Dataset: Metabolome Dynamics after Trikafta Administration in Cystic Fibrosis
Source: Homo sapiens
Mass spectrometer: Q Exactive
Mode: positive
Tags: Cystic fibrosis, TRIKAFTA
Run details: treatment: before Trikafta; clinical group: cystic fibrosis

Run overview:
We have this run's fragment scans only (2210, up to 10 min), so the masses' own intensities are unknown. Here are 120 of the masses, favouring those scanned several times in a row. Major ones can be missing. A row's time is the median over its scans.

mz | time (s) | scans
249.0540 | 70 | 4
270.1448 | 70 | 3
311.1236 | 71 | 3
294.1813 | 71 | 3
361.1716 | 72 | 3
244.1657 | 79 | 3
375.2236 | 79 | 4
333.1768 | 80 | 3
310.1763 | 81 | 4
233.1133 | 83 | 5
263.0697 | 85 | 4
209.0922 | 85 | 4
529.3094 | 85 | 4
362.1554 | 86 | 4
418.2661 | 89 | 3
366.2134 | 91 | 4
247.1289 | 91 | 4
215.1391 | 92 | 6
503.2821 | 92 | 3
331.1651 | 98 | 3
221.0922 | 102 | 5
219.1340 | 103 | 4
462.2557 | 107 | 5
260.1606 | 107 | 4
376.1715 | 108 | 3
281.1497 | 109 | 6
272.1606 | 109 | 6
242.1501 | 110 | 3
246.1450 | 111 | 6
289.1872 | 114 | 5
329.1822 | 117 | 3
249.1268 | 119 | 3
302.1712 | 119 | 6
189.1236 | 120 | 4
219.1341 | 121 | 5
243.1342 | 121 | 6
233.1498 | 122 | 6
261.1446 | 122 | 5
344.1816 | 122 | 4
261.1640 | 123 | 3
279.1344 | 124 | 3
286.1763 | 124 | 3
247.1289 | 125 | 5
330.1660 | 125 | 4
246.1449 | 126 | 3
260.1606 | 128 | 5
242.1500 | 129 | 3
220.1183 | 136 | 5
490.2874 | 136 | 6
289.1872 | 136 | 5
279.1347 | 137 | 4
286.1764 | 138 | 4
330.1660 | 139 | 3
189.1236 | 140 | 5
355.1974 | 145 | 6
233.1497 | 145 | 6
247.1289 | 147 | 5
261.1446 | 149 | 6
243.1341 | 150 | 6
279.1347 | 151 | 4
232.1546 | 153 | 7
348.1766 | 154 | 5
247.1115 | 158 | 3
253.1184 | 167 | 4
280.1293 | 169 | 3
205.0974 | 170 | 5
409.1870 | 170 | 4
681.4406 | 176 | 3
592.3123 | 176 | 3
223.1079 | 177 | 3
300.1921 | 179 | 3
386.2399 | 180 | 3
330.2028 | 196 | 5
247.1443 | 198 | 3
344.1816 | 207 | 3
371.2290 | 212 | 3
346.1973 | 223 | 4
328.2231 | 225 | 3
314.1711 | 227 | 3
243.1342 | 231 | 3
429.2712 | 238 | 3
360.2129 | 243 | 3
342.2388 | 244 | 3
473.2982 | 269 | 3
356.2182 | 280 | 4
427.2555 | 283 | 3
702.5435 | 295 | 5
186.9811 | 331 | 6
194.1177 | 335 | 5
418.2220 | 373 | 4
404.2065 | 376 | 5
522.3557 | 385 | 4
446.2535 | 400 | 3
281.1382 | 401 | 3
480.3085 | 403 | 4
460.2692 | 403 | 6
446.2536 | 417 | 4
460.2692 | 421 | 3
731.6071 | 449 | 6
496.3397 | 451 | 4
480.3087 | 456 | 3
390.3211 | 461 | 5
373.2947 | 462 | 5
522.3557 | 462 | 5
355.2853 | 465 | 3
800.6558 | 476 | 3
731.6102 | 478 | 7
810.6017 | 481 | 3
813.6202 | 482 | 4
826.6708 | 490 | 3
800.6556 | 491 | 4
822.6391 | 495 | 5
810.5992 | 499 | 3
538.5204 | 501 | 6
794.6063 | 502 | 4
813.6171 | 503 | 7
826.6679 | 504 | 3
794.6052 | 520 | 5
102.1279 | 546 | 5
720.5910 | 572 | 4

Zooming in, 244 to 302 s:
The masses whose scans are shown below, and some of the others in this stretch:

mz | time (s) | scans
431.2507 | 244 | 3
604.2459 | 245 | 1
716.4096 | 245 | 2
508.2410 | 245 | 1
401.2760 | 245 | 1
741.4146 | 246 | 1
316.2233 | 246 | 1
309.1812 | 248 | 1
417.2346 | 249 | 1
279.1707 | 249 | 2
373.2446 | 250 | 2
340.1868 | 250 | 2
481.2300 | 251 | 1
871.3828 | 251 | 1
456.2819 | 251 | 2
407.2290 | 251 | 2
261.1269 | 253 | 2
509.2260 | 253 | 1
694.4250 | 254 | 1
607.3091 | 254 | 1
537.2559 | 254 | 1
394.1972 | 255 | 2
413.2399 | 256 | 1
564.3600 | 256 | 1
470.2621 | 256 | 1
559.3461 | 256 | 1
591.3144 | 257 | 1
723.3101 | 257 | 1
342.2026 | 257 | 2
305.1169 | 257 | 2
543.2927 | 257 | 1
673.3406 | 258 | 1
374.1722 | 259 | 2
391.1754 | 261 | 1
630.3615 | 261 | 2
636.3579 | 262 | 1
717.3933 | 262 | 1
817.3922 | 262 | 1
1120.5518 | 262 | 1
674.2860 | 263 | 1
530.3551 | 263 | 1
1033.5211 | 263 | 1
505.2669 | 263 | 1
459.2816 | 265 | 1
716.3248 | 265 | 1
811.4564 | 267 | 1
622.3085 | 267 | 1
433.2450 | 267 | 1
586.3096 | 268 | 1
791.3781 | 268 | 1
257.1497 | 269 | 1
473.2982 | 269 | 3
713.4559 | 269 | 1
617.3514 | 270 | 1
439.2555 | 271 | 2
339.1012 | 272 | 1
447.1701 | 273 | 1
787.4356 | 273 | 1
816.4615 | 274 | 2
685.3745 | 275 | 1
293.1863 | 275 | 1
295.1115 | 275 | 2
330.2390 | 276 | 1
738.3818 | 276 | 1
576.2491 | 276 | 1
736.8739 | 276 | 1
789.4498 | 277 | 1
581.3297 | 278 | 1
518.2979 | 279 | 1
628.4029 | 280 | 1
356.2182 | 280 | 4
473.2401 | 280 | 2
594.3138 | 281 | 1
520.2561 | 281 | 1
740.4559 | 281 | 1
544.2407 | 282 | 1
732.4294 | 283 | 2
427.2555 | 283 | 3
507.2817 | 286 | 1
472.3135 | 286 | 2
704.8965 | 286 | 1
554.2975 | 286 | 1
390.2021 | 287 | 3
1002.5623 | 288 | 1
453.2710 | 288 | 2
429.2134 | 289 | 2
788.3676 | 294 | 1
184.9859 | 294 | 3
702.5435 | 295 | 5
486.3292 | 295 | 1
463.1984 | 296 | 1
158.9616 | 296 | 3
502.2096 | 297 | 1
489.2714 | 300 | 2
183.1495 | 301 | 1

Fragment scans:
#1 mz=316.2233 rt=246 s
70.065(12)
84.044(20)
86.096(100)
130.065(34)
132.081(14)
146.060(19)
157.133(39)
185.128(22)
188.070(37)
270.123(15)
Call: C15H30N3O4+; most likely C15H29N3O4 as [M+H]+. No structure assigned. (p = 0.92).
Possible structures for C15H29N3O4 [M+H]+ (probability):
  0.13 Leu-Ala-Leu, CC(C)CC(N)C(=O)NC(C)C(=O)NC(CC(C)C)C(=O)O
  0.04 Leu-Ala-Ile, CCC(C)C(NC(=O)C(C)NC(=O)C(N)CC(C)C)C(=O)O
  0.04 Ile-Ala-Leu, CCC(C)C(N)C(=O)NC(C)C(=O)NC(CC(C)C)C(=O)O
  0.03 Ile-Ala-Ile, CCC(C)C(N)C(=O)NC(C)C(=O)NC(C(=O)O)C(C)CC
  0.76 other
Peak formulas, by exact mass:
  185.128 C9H17N2O2+
  157.133 C8H17N2O+
  146.060 C9H8NO+
  132.081 C9H10N+
  130.065 C9H8N+
  86.096 C5H12N+
  84.044 C4H6NO+
  70.065 C4H8N+

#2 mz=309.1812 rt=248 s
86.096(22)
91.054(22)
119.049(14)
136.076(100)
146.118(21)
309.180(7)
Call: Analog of H-Tyr-Leu-OH (CC(C)CC(NC(=O)C(N)Cc1ccc(O)cc1)C(=O)O); mass difference +14.0157, +CH2. Ion C16H25N2O4+, neutral C16H24N2O4. Likely change: one more CH2 (methylated form or homolog). The scaffold is a hypothesis.
Peak formulas, by exact mass:
  309.180 C16H25N2O4+ precursor
  146.118 C7H16NO2+
  136.076 C8H10NO+
  119.049 C8H7O+
  91.054 C7H7+
  86.096 C5H12N+

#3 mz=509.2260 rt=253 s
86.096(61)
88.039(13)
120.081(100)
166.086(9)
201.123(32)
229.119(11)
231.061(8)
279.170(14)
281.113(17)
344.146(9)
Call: C23H33N4O9+; most likely C23H32N4O9 as [M+H]+. No structure assigned. (p = 0.94).
Peak formulas, by exact mass:
  344.146 C14H22N3O7+
  281.113 C13H17N2O5+
  279.170 C15H23N2O3+
  231.061 C8H11N2O6+
  229.119 C10H17N2O4+
  201.123 C9H17N2O3+
  166.086 C9H12NO2+
  120.081 C8H10N+
  88.039 C3H6NO2+
  86.096 C5H12N+

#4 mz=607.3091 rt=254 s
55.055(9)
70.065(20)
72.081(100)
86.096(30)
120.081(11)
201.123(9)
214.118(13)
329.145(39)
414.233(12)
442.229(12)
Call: C28H43N6O9+; most likely C28H42N6O9 as [M+H]+. No structure assigned. (p = 1.00). Class: Carboxylic acids and derivatives.
Possible structures for C28H42N6O9 [M+H]+ (probability):
  0.18 CCC(C)C(NC(=O)C(CC(=O)O)NC(=O)C(CC(N)=O)NC(=O)C(N)C(C)C)C(=O)NC(Cc1ccccc1)C(=O)O (in silico)
  0.82 other
Peak formulas, by exact mass:
  442.229 C19H32N5O7+
  414.233 C18H32N5O6+
  329.145 C13H21N4O6+
  214.118 C9H16N3O3+
  201.123 C9H17N2O3+
  120.081 C8H10N+
  86.096 C5H12N+
  72.081 C4H10N+
  70.065 C4H8N+
  55.055 C4H7+

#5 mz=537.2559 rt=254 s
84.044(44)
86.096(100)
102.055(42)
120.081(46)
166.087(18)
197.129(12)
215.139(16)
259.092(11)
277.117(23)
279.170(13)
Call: C25H37N4O9+; most likely C25H36N4O9 as [M+H]+. No structure assigned. (p = 0.99). Class: Polypeptides.
Possible structures for C25H36N4O9 [M+H]+ (probability):
  0.06 CCC(C)C(N)C(=O)NC(CCC(=O)O)C(=O)NC(CCC(=O)O)C(=O)NC(Cc1ccccc1)C(=O)O
  0.05 CC(C)CC(NC(=O)C(CCC(=O)O)NC(=O)C(N)CCC(=O)O)C(=O)NC(Cc1ccccc1)C(=O)O (in silico)
  0.03 CC(C)CC(N)C(=O)NC(CCC(=O)O)C(=O)NC(CCC(=O)O)C(=O)NC(Cc1ccccc1)C(=O)O (in silico)
  0.86 other
Peak formulas, by exact mass:
  279.170 C15H23N2O3+
  277.117 C14H17N2O4+
  259.092 C10H15N2O6+
  215.139 C10H19N2O3+
  197.129 C10H17N2O2+
  166.087 C9H12NO2+
  120.081 C8H10N+
  102.055 C4H8NO2+
  86.096 C5H12N+
  84.044 C4H6NO+

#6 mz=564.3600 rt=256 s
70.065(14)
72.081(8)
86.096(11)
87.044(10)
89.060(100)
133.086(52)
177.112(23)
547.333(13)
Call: [M+NH4]+ of C24H50O13, probably dodecaethylene glycol, OCCOCCOCCOCCOCCOCCOCCOCCOCCOCCOCCOCCO. (p = 0.74). Class: Organooxygen compounds.
Possible structures for C24H50O13 [M+NH4]+ (probability):
  0.74 dodecaethylene glycol, OCCOCCOCCOCCOCCOCCOCCOCCOCCOCCOCCOCCO
  0.26 other
Peak formulas, by exact mass:
  547.333 C24H51O13+
  177.112 C8H17O4+ (piece *CCOCCOCCOCCO)
  133.086 C6H13O3+ (piece *CCOCCOCCO)
  89.060 C4H9O2+ (piece *CCOCCO)
  87.044 C4H7O2+

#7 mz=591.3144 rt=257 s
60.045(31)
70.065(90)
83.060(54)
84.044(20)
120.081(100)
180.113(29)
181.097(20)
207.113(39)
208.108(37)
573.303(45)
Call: C28H43N6O8+; most likely C28H42N6O8 as [M+H]+. No structure assigned. (p = 1.00). Class: Polypeptides.
Possible structures for C28H42N6O8 [M+H]+ (probability):
  0.15 CC(C)CC(NC(=O)C(Cc1ccccc1)NC(=O)C(CO)NC(=O)C1CCCN1C(=O)C(N)CCC(N)=O)C(=O)O (in silico)
  0.03 CCC(C)C(NC(=O)C(Cc1ccccc1)NC(=O)C(CO)NC(=O)C1CCCN1C(=O)C(N)CCC(N)=O)C(=O)O (in silico)
  0.82 other
Peak formulas, by exact mass:
  573.303 C28H41N6O7+
  208.108 C10H14N3O2+
  207.113 C11H15N2O2+
  181.097 C9H13N2O2+
  180.113 C9H14N3O+
  120.081 C8H10N+
  84.044 C4H6NO+
  83.060 C4H7N2+
  70.065 C4H8N+
  60.045 C2H6NO+

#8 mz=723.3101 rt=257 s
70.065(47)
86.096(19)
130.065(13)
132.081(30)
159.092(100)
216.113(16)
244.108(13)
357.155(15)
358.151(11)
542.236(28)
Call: C34H43N8O10+; most likely C34H42N8O10 as [M+H]+. No structure assigned. (p = 0.93). Class: Polypeptides.
Possible structures for C34H42N8O10 [M+H]+ (probability):
  0.15 CC(=O)NC(C)C(=O)NCC(=O)NC(Cc1c[nH]c2ccccc12)C(=O)NC(CC(N)=O)C(=O)NC(C)C(=O)NC(Cc1ccc(O)cc1)C(=O)O (in silico)
  0.85 other
Peak formulas, by exact mass:
  244.108 C13H14N3O2+
  216.113 C12H14N3O+
  159.092 C10H11N2+
  132.081 C9H10N+
  130.065 C9H8N+
  86.096 C5H12N+
  70.065 C4H8N+

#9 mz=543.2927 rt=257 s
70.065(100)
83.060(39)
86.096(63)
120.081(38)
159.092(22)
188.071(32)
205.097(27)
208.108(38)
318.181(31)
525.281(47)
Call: C27H39N6O6+; most likely C27H38N6O6 as [M+H]+. No structure assigned. (p = 0.98).
Possible structures for C27H38N6O6 [M+H]+ (probability):
  0.20 CC(C)CC(NC(=O)C1CCCN1C(=O)C(N)CCC(N)=O)C(=O)NC(Cc1c[nH]c2ccccc12)C(=O)O (in silico)
  0.80 other
Peak formulas, by exact mass:
  525.281 C27H37N6O5+
  318.181 C17H24N3O3+
  208.108 C10H14N3O2+
  205.097 C11H13N2O2+
  188.071 C11H10NO2+
  159.092 C10H11N2+
  120.081 C8H10N+
  86.096 C5H12N+
  83.060 C4H7N2+
  70.065 C4H8N+

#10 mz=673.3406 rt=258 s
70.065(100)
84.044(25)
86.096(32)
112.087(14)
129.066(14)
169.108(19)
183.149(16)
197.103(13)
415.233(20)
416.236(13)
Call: C32H46N7O9+; most likely C32H45N7O9 as [M+H]+. No structure assigned. What was isolated is the M+1 isotope of that ion. (p = 0.73)

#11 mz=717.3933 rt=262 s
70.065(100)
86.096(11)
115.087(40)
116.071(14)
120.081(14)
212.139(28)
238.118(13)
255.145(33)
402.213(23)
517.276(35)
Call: C34H53N8O9+; most likely C34H52N8O9 as [M+H]+. No structure assigned. (p = 0.98). Class: Polypeptides.
Peak formulas, by exact mass:
  517.276 C25H37N6O6+
  238.118 C11H16N3O3+
  212.139 C10H18N3O2+
  120.081 C8H10N+
  116.071 C5H10NO2+
  115.087 C5H11N2O+
  86.096 C5H12N+
  70.065 C4H8N+

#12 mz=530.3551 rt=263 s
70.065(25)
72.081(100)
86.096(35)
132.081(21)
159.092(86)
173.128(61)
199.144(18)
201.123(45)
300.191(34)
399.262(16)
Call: C25H48N5O7+; most likely C25H47N5O7 as [M+H]+. No structure assigned. (p = 0.98).
Possible structures for C25H47N5O7 [M+H]+ (probability):
  0.08 CC(C)CC(NC(=O)C(NC(=O)C(NC(=O)C(NC(=O)C(N)C(C)O)C(C)C)C(C)C)C(C)C)C(=O)O (in silico)
  0.03 CCC(C)C(NC(=O)C(NC(=O)C(NC(=O)C(NC(=O)C(N)C(C)O)C(C)C)C(C)C)C(C)C)C(=O)O (in silico)
  0.89 other
Peak formulas, by exact mass:
  300.191 C14H26N3O4+
  201.123 C9H17N2O3+
  199.144 C10H19N2O2+
  173.128 C8H17N2O2+
  159.092 C10H11N2+
  132.081 C9H10N+
  86.096 C5H12N+
  72.081 C4H10N+
  70.065 C4H8N+

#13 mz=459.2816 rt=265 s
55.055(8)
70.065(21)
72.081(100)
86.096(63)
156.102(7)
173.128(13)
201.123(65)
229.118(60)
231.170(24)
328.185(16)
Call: C21H39N4O7+; most likely C21H38N4O7 as [M+H]+. No structure assigned. (p = 0.98).
Peak formulas, by exact mass:
  328.185 C15H26N3O5+
  231.170 C11H23N2O3+
  229.118 C10H17N2O4+
  201.123 C9H17N2O3+
  173.128 C8H17N2O2+
  156.102 C8H14NO2+
  86.096 C5H12N+
  72.081 C4H10N+
  70.065 C4H8N+
  55.055 C4H7+

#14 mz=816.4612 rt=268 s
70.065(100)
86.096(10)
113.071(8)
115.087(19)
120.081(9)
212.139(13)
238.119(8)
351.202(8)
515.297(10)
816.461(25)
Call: C39H62N9O10+; most likely C39H61N9O10 as [M+H]+. No structure assigned. (p = 0.97). Class: Carboxylic acids and derivatives.
Peak formulas, by exact mass:
  816.461 C39H62N9O10+ precursor
  238.119 C11H16N3O3+
  212.139 C10H18N3O2+
  120.081 C8H10N+
  115.087 C5H11N2O+
  113.071 C5H9N2O+
  86.096 C5H12N+
  70.065 C4H8N+

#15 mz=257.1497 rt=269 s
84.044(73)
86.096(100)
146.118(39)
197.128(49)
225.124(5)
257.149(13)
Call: C12H21N2O4+; most likely C12H20N2O4 as [M+H]+. No structure assigned. (p = 0.72). Class: Carboxylic acids and derivatives.
Possible structures for C12H20N2O4 [M+H]+ (probability):
  0.18 Pyroglutamylleucine methyl ester, COC(=O)C(CC(C)C)NC(=O)C1CCC(=O)N1
  0.82 other
Peak formulas, by exact mass:
  257.149 C12H21N2O4+ precursor
  225.124 C11H17N2O3+
  197.128 C10H17N2O2+
  146.118 C7H16NO2+
  86.096 C5H12N+
  84.044 C4H6NO+

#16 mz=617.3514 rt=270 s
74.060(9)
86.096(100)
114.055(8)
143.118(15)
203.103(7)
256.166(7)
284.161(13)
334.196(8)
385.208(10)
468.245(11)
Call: C27H49N6O10+; most likely C27H48N6O10 as [M+H]+. No structure assigned. (p = 0.90). Class: Polypeptides.
Peak formulas, by exact mass:
  468.245 C21H34N5O7+
  284.161 C13H22N3O4+
  256.166 C12H22N3O3+
  203.103 C8H15N2O4+
  143.118 C7H15N2O+
  114.055 C5H8NO2+
  86.096 C5H12N+
  74.060 C3H8NO+

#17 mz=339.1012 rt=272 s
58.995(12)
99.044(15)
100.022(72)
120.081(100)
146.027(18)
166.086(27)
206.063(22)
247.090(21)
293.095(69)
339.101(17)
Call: C15H19N2O5S+; most likely C15H18N2O5S as [M+H]+. No structure assigned. (p = 0.98). Class: Carboxylic acids and derivatives.
Possible structures for C15H18N2O5S [M+H]+ (probability):
  0.18 CC1(C(=O)O)NC(C(=O)NC(Cc2ccccc2)C(=O)O)CS1 (in silico)
  0.03 CC1(C(=O)NC(Cc2ccccc2)C(=O)O)NC(C(=O)O)CS1 (in silico)
  0.79 other
Peak formulas, by exact mass:
  339.101 C15H19N2O5S+ precursor
  293.095 C14H17N2O3S+
  247.090 C13H15N2OS+
  206.063 C11H12NOS+
  166.086 C9H12NO2+
  146.027 C5H8NO2S+
  120.081 C8H10N+
  100.022 C4H6NS+
  99.044 C5H7O2+
  58.995 C2H3S+

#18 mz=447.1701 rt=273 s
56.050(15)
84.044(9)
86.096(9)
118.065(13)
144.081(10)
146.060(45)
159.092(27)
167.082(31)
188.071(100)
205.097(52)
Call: C21H27N4O5S+; most likely C21H26N4O5S as [M+H]+. No structure assigned. (p = 1.00). Class: Carboxylic acids and derivatives.
Possible structures for C21H26N4O5S [M+H]+ (probability):
  0.22 CSCCC(NC(=O)C1CCC(=O)N1)C(=O)NC(Cc1c[nH]c2ccccc12)C(=O)O (in silico)
  0.78 other
Peak formulas, by exact mass:
  205.097 C11H13N2O2+
  188.071 C11H10NO2+
  167.082 C8H11N2O2+
  159.092 C10H11N2+
  146.060 C9H8NO+
  144.081 C10H10N+
  118.065 C8H8N+
  86.096 C5H12N+
  84.044 C4H6NO+
  56.050 C3H6N+

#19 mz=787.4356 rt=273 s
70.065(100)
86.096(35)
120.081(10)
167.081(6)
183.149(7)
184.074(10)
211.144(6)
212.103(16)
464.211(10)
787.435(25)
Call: C38H59N8O10+; most likely C38H58N8O10 as [M+H]+. No structure assigned. (p = 0.94).
Peak formulas, by exact mass:
  787.435 C38H59N8O10+ precursor
  464.211 C16H30N7O9+
  212.103 C9H14N3O3+
  211.144 C11H19N2O2+
  183.149 C10H19N2O+
  167.081 C8H11N2O2+
  120.081 C8H10N+
  86.096 C5H12N+
  70.065 C4H8N+

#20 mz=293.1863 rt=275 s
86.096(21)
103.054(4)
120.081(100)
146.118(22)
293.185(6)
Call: C16H25N2O3+; most likely C16H24N2O3 as [M+H]+. No structure assigned. (p = 1.00). Class: Carboxylic acids and derivatives.
Possible structures for C16H24N2O3 [M+H]+ (probability):
  0.46 COC(=O)C(CC(C)C)NC(=O)C(N)Cc1ccccc1
  0.07 COC(=O)C(Cc1ccccc1)NC(=O)C(N)CC(C)C
  0.03 CCC(C)C(NC(=O)C(N)Cc1ccccc1)C(=O)OC (in silico)
  0.44 other
Peak formulas, by exact mass:
  293.185 C16H25N2O3+ precursor
  146.118 C7H16NO2+
  120.081 C8H10N+
  103.054 C8H7+
  86.096 C5H12N+

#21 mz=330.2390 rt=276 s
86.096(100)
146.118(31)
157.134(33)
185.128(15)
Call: C16H32N3O4+; most likely C16H31N3O4 as [M+H]+. No structure assigned. (p = 0.99). Class: Polypeptides.
Peak formulas, by exact mass:
  185.128 C9H17N2O2+
  157.134 C8H17N2O+
  146.118 C7H16NO2+
  86.096 C5H12N+

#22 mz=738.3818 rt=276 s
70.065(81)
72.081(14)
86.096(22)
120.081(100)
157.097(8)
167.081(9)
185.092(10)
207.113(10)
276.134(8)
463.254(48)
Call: C37H52N7O9+; most likely C37H51N7O9 as [M+H]+. No structure assigned. (p = 0.95).
Peak formulas, by exact mass:
  463.254 C23H35N4O6+
  276.134 C14H18N3O3+
  207.113 C11H15N2O2+
  185.092 C8H13N2O3+
  167.081 C8H11N2O2+
  157.097 C7H13N2O2+
  120.081 C8H10N+
  86.096 C5H12N+
  72.081 C4H10N+
  70.065 C4H8N+

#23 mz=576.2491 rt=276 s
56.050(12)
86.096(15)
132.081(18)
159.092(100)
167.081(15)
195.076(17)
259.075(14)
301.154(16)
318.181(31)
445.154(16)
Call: C27H38N5O7S+; most likely C27H37N5O7S as [M+H]+. No structure assigned. (p = 0.96). Class: Polypeptides.
Peak formulas, by exact mass:
  445.154 C21H25N4O5S+
  318.181 C17H24N3O3+
  195.076 C9H11N2O3+
  167.081 C8H11N2O2+
  159.092 C10H11N2+
  132.081 C9H10N+
  86.096 C5H12N+
  56.050 C3H6N+

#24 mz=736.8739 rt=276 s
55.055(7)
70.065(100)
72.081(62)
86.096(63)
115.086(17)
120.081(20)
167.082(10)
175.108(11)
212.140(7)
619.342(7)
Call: Small ions: 167.082 C8H11N2O2+, 120.081 C8H10N+, 115.086 C5H11N2O+, 86.096 C5H12N+, 72.081 C4H10N+, 70.065 C4H8N+, 55.055 C4H7+.

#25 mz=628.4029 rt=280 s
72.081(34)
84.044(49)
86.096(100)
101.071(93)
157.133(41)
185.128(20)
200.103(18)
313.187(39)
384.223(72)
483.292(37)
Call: C29H54N7O8+; most likely C29H53N7O8 as [M+H]+. No structure assigned. (p = 0.91).
Peak formulas, by exact mass:
  483.292 C22H39N6O6+
  384.223 C17H30N5O5+
  313.187 C14H25N4O4+
  200.103 C8H14N3O3+
  185.128 C9H17N2O2+
  157.133 C8H17N2O+
  101.071 C4H9N2O+
  86.096 C5H12N+
  84.044 C4H6NO+
  72.081 C4H10N+

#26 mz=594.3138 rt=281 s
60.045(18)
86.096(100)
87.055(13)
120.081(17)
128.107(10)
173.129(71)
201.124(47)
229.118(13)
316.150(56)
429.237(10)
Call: C28H44N5O9+; most likely C28H43N5O9 as [M+H]+. No structure assigned. (p = 1.00). Class: Carboxylic acids and derivatives.
Peak formulas, by exact mass:
  316.150 C13H22N3O6+
  229.118 C10H17N2O4+
  201.124 C9H17N2O3+
  173.129 C8H17N2O2+
  128.107 C7H14NO+
  120.081 C8H10N+
  87.055 C3H7N2O+
  86.096 C5H12N+
  60.045 C2H6NO+

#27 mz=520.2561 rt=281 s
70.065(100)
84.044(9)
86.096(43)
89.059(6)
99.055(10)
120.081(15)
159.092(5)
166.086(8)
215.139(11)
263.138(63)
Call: C28H34N5O5+; most likely C28H33N5O5 as [M+H]+. No structure assigned. (p = 0.99). Class: Polypeptides.
Possible structures for C28H33N5O5 [M+H]+ (probability):
  0.21 CC(N)C(=O)NC(Cc1c[nH]c2ccccc12)C(=O)N1CCCC1C(=O)NC(Cc1ccccc1)C(=O)O (in silico)
  0.79 other
Peak formulas, by exact mass:
  263.138 C14H19N2O3+
  215.139 C10H19N2O3+
  166.086 C9H12NO2+
  159.092 C10H11N2+
  120.081 C8H10N+
  99.055 C4H7N2O+
  86.096 C5H12N+
  84.044 C4H6NO+
  70.065 C4H8N+

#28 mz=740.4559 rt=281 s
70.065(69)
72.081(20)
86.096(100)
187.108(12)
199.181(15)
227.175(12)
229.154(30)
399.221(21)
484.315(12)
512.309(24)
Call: C35H62N7O10+; most likely C35H61N7O10 as [M+H]+. No structure assigned. (p = 0.99). Class: Polypeptides.
Peak formulas, by exact mass:
  229.154 C11H21N2O3+
  227.175 C12H23N2O2+
  199.181 C11H23N2O+
  187.108 C8H15N2O3+
  86.096 C5H12N+
  72.081 C4H10N+
  70.065 C4H8N+

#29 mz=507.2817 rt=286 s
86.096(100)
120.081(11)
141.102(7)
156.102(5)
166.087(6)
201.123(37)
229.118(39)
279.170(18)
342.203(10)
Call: C25H39N4O7+; most likely C25H38N4O7 as [M+H]+. No structure assigned. (p = 0.99). Class: Polypeptides.
Peak formulas, by exact mass:
  342.203 C16H28N3O5+
  279.170 C15H23N2O3+
  229.118 C10H17N2O4+
  201.123 C9H17N2O3+
  166.087 C9H12NO2+
  156.102 C8H14NO2+
  141.102 C7H13N2O+
  120.081 C8H10N+
  86.096 C5H12N+

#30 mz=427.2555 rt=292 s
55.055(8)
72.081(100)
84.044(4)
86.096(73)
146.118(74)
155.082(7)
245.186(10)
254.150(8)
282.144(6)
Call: C20H35N4O6+; most likely C20H34N4O6 as [M+H]+. No structure assigned. (p = 0.79). Class: Polypeptides.
Possible structures for C20H34N4O6 [M+H]+ (probability):
  0.12 COC(=O)C(CC(C)C)NC(=O)C(NC(=O)C(C)NC(=O)C1CCC(=O)N1)C(C)C (in silico)
  0.88 other
Peak formulas, by exact mass:
  282.144 C13H20N3O4+
  254.150 C12H20N3O3+
  245.186 C12H25N2O3+
  155.082 C7H11N2O2+
  146.118 C7H16NO2+
  86.096 C5H12N+
  84.044 C4H6NO+
  72.081 C4H10N+
  55.055 C4H7+

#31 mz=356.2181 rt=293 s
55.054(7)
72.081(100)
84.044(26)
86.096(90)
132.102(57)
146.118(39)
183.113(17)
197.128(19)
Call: Tentative composition C17H30N3O5+. (p = 0.81).
Peak formulas, by exact mass:
  197.128 C10H17N2O2+
  183.113 C9H15N2O2+
  146.118 C7H16NO2+
  132.102 C6H14NO2+
  86.096 C5H12N+
  84.044 C4H6NO+
  72.081 C4H10N+
  55.054 C4H7+

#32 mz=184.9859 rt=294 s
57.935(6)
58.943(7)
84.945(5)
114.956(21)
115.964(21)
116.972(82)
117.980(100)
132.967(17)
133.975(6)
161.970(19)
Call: Reads as inorganic or metal-containing ion. (p = 0.80)

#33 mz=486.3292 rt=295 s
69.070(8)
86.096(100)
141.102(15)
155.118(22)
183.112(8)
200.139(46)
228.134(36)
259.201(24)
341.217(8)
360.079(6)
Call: C23H44N5O6+; most likely C23H43N5O6 as [M+H]+. No structure assigned. (p = 0.97).
Peak formulas, by exact mass:
  341.217 C16H29N4O4+
  228.134 C10H18N3O3+
  200.139 C9H18N3O2+
  155.118 C8H15N2O+
  141.102 C7H13N2O+
  86.096 C5H12N+
  69.070 C5H9+

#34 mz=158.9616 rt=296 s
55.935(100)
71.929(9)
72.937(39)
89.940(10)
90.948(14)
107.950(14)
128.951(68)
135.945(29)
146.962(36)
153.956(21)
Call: Reads as salt cluster ion. (p = 0.80)

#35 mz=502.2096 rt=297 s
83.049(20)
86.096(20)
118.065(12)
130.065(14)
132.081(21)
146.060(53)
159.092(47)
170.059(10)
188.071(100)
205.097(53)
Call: C27H28N5O5+; most likely C27H27N5O5 as [M+H]+. No structure assigned. (p = 0.93). Class: Carboxylic acids and derivatives.
Possible structures for C27H27N5O5 [M+H]+ (probability):
  0.14 O=C1CCC(C(=O)NC(Cc2c[nH]c3ccccc23)C(=O)NC(Cc2c[nH]c3ccccc23)C(=O)O)N1 (in silico)
  0.86 other
Peak formulas, by exact mass:
  205.097 C11H13N2O2+
  188.071 C11H10NO2+
  170.059 C11H8NO+
  159.092 C10H11N2+
  146.060 C9H8NO+
  132.081 C9H10N+
  130.065 C9H8N+
  118.065 C8H8N+
  86.096 C5H12N+
  83.049 C5H7O+

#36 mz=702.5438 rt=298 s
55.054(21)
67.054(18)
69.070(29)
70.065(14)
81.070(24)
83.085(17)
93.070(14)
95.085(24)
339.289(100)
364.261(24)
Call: Ion formula C39H77NO7P+; adduct and structure open. (p = 0.99). Class: Glycerophospholipids.
Peak formulas, by exact mass:
  364.261 C18H39NO4P+
  339.289 C21H39O3+
  95.085 C7H11+
  93.070 C7H9+
  83.085 C6H11+
  81.070 C6H9+
  70.065 C4H8N+
  69.070 C5H9+
  67.054 C5H7+
  55.054 C4H7+

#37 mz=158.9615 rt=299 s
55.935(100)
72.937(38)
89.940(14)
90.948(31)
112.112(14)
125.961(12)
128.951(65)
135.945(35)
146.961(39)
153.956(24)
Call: Reads as salt cluster ion. (p = 0.80)

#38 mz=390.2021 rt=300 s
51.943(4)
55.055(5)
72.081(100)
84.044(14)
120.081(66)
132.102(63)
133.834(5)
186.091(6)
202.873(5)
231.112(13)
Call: C20H28N3O5+; most likely C20H27N3O5 as [M+H]+. No structure assigned. (p = 0.79).
Possible structures for C20H27N3O5 [M+H]+ (probability):
  0.12 COC(=O)C(NC(=O)C(Cc1ccccc1)NC(=O)C1CCC(=O)N1)C(C)C (in silico)
  0.88 other
Peak formulas, by exact mass:
  231.112 C13H15N2O2+
  186.091 C12H12NO+
  132.102 C6H14NO2+
  120.081 C8H10N+
  84.044 C4H6NO+
  72.081 C4H10N+
  55.055 C4H7+

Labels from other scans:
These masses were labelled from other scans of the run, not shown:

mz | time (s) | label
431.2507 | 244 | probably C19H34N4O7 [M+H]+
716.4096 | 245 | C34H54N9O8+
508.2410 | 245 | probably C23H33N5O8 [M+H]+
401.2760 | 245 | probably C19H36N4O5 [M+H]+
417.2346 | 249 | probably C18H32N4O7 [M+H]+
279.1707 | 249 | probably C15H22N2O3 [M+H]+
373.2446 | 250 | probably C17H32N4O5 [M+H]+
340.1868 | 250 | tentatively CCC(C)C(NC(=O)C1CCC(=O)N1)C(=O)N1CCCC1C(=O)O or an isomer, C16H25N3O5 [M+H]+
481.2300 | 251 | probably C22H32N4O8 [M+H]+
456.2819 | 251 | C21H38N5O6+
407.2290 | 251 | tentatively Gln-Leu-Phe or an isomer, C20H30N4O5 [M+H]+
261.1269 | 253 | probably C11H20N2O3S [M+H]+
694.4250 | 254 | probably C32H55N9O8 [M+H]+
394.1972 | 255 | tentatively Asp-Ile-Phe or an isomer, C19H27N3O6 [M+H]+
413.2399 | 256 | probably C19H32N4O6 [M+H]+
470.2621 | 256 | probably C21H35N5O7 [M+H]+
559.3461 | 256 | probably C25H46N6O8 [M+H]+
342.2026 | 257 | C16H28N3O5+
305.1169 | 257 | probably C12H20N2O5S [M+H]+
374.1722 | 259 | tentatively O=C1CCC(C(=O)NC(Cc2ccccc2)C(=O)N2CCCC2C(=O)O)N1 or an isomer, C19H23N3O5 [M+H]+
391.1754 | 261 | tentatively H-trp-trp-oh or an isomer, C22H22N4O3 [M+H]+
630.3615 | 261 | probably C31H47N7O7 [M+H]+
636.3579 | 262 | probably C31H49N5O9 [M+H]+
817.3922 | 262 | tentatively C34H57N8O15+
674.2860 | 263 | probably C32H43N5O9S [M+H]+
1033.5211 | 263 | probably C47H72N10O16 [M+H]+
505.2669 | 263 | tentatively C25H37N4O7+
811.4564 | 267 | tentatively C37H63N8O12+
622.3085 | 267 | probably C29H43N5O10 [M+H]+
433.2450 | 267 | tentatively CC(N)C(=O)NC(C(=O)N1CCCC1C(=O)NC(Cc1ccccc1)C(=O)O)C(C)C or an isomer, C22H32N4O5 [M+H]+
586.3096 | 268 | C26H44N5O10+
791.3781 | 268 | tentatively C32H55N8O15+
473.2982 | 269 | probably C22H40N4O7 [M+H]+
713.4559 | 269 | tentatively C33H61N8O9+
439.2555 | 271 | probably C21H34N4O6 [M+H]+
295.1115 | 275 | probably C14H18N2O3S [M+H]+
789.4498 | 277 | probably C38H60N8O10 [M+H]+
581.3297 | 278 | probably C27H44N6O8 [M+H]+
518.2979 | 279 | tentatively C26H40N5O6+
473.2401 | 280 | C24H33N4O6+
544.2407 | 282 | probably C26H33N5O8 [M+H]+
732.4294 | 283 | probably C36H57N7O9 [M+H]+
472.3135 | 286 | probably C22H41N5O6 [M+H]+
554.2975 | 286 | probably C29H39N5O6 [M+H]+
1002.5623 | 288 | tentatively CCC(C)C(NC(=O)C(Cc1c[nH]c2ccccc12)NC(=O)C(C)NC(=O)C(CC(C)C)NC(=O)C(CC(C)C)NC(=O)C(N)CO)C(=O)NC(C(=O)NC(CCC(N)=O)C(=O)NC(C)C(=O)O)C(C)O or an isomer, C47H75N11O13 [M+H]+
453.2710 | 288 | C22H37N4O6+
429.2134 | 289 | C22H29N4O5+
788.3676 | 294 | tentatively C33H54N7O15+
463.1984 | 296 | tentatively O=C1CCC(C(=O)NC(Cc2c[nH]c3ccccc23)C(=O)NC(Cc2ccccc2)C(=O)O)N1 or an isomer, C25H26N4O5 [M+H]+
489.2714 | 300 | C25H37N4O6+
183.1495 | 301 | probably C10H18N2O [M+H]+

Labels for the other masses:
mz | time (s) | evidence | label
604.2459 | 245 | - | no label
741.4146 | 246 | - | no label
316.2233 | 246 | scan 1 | probably C15H29N3O4 [M+H]+
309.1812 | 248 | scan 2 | C16H25N2O4+
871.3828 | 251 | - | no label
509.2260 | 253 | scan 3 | probably C23H32N4O9 [M+H]+
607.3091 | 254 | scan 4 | probably C28H42N6O9 [M+H]+
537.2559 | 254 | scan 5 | probably C25H36N4O9 [M+H]+
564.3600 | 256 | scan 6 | likely dodecaethylene glycol, C24H50O13 [M+NH4]+, usually a lab contaminant
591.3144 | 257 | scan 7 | probably C28H42N6O8 [M+H]+
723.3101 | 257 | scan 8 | probably C34H42N8O10 [M+H]+
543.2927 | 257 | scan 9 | probably C27H38N6O6 [M+H]+
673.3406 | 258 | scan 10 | perhaps an isotope peak of C32H46N7O9+
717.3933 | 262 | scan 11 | probably C34H52N8O9 [M+H]+
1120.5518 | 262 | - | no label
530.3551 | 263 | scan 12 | probably C25H47N5O7 [M+H]+
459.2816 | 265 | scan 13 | probably C21H38N4O7 [M+H]+
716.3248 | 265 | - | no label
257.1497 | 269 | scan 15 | probably C12H20N2O4 [M+H]+
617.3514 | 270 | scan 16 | probably C27H48N6O10 [M+H]+
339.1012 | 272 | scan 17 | probably C15H18N2O5S [M+H]+
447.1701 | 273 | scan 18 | probably C21H26N4O5S [M+H]+
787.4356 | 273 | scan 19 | probably C38H58N8O10 [M+H]+
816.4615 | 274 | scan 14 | probably C39H61N9O10 [M+H]+
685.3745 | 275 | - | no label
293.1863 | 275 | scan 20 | probably C16H24N2O3 [M+H]+
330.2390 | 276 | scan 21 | probably C16H31N3O4 [M+H]+
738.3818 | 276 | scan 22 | probably C37H51N7O9 [M+H]+
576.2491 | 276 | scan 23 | probably C27H37N5O7S [M+H]+
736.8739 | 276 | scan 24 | no label
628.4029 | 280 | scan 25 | probably C29H53N7O8 [M+H]+
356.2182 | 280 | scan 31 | tentatively C17H30N3O5+
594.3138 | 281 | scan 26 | probably C28H43N5O9 [M+H]+
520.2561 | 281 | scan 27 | probably C28H33N5O5 [M+H]+
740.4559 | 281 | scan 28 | probably C35H61N7O10 [M+H]+
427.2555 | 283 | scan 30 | probably C20H34N4O6 [M+H]+
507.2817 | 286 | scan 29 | probably C25H38N4O7 [M+H]+
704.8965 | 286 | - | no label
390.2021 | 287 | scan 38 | probably C20H27N3O5 [M+H]+
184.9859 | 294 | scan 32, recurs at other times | probably an inorganic or metal-containing ion (perhaps background, or a peak's tail)
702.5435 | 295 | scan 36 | C39H77NO7P+
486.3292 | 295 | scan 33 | probably C23H43N5O6 [M+H]+
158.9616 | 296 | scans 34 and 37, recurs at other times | probably a salt cluster ion (perhaps background, or a peak's tail)
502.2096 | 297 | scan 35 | probably C27H27N5O5 [M+H]+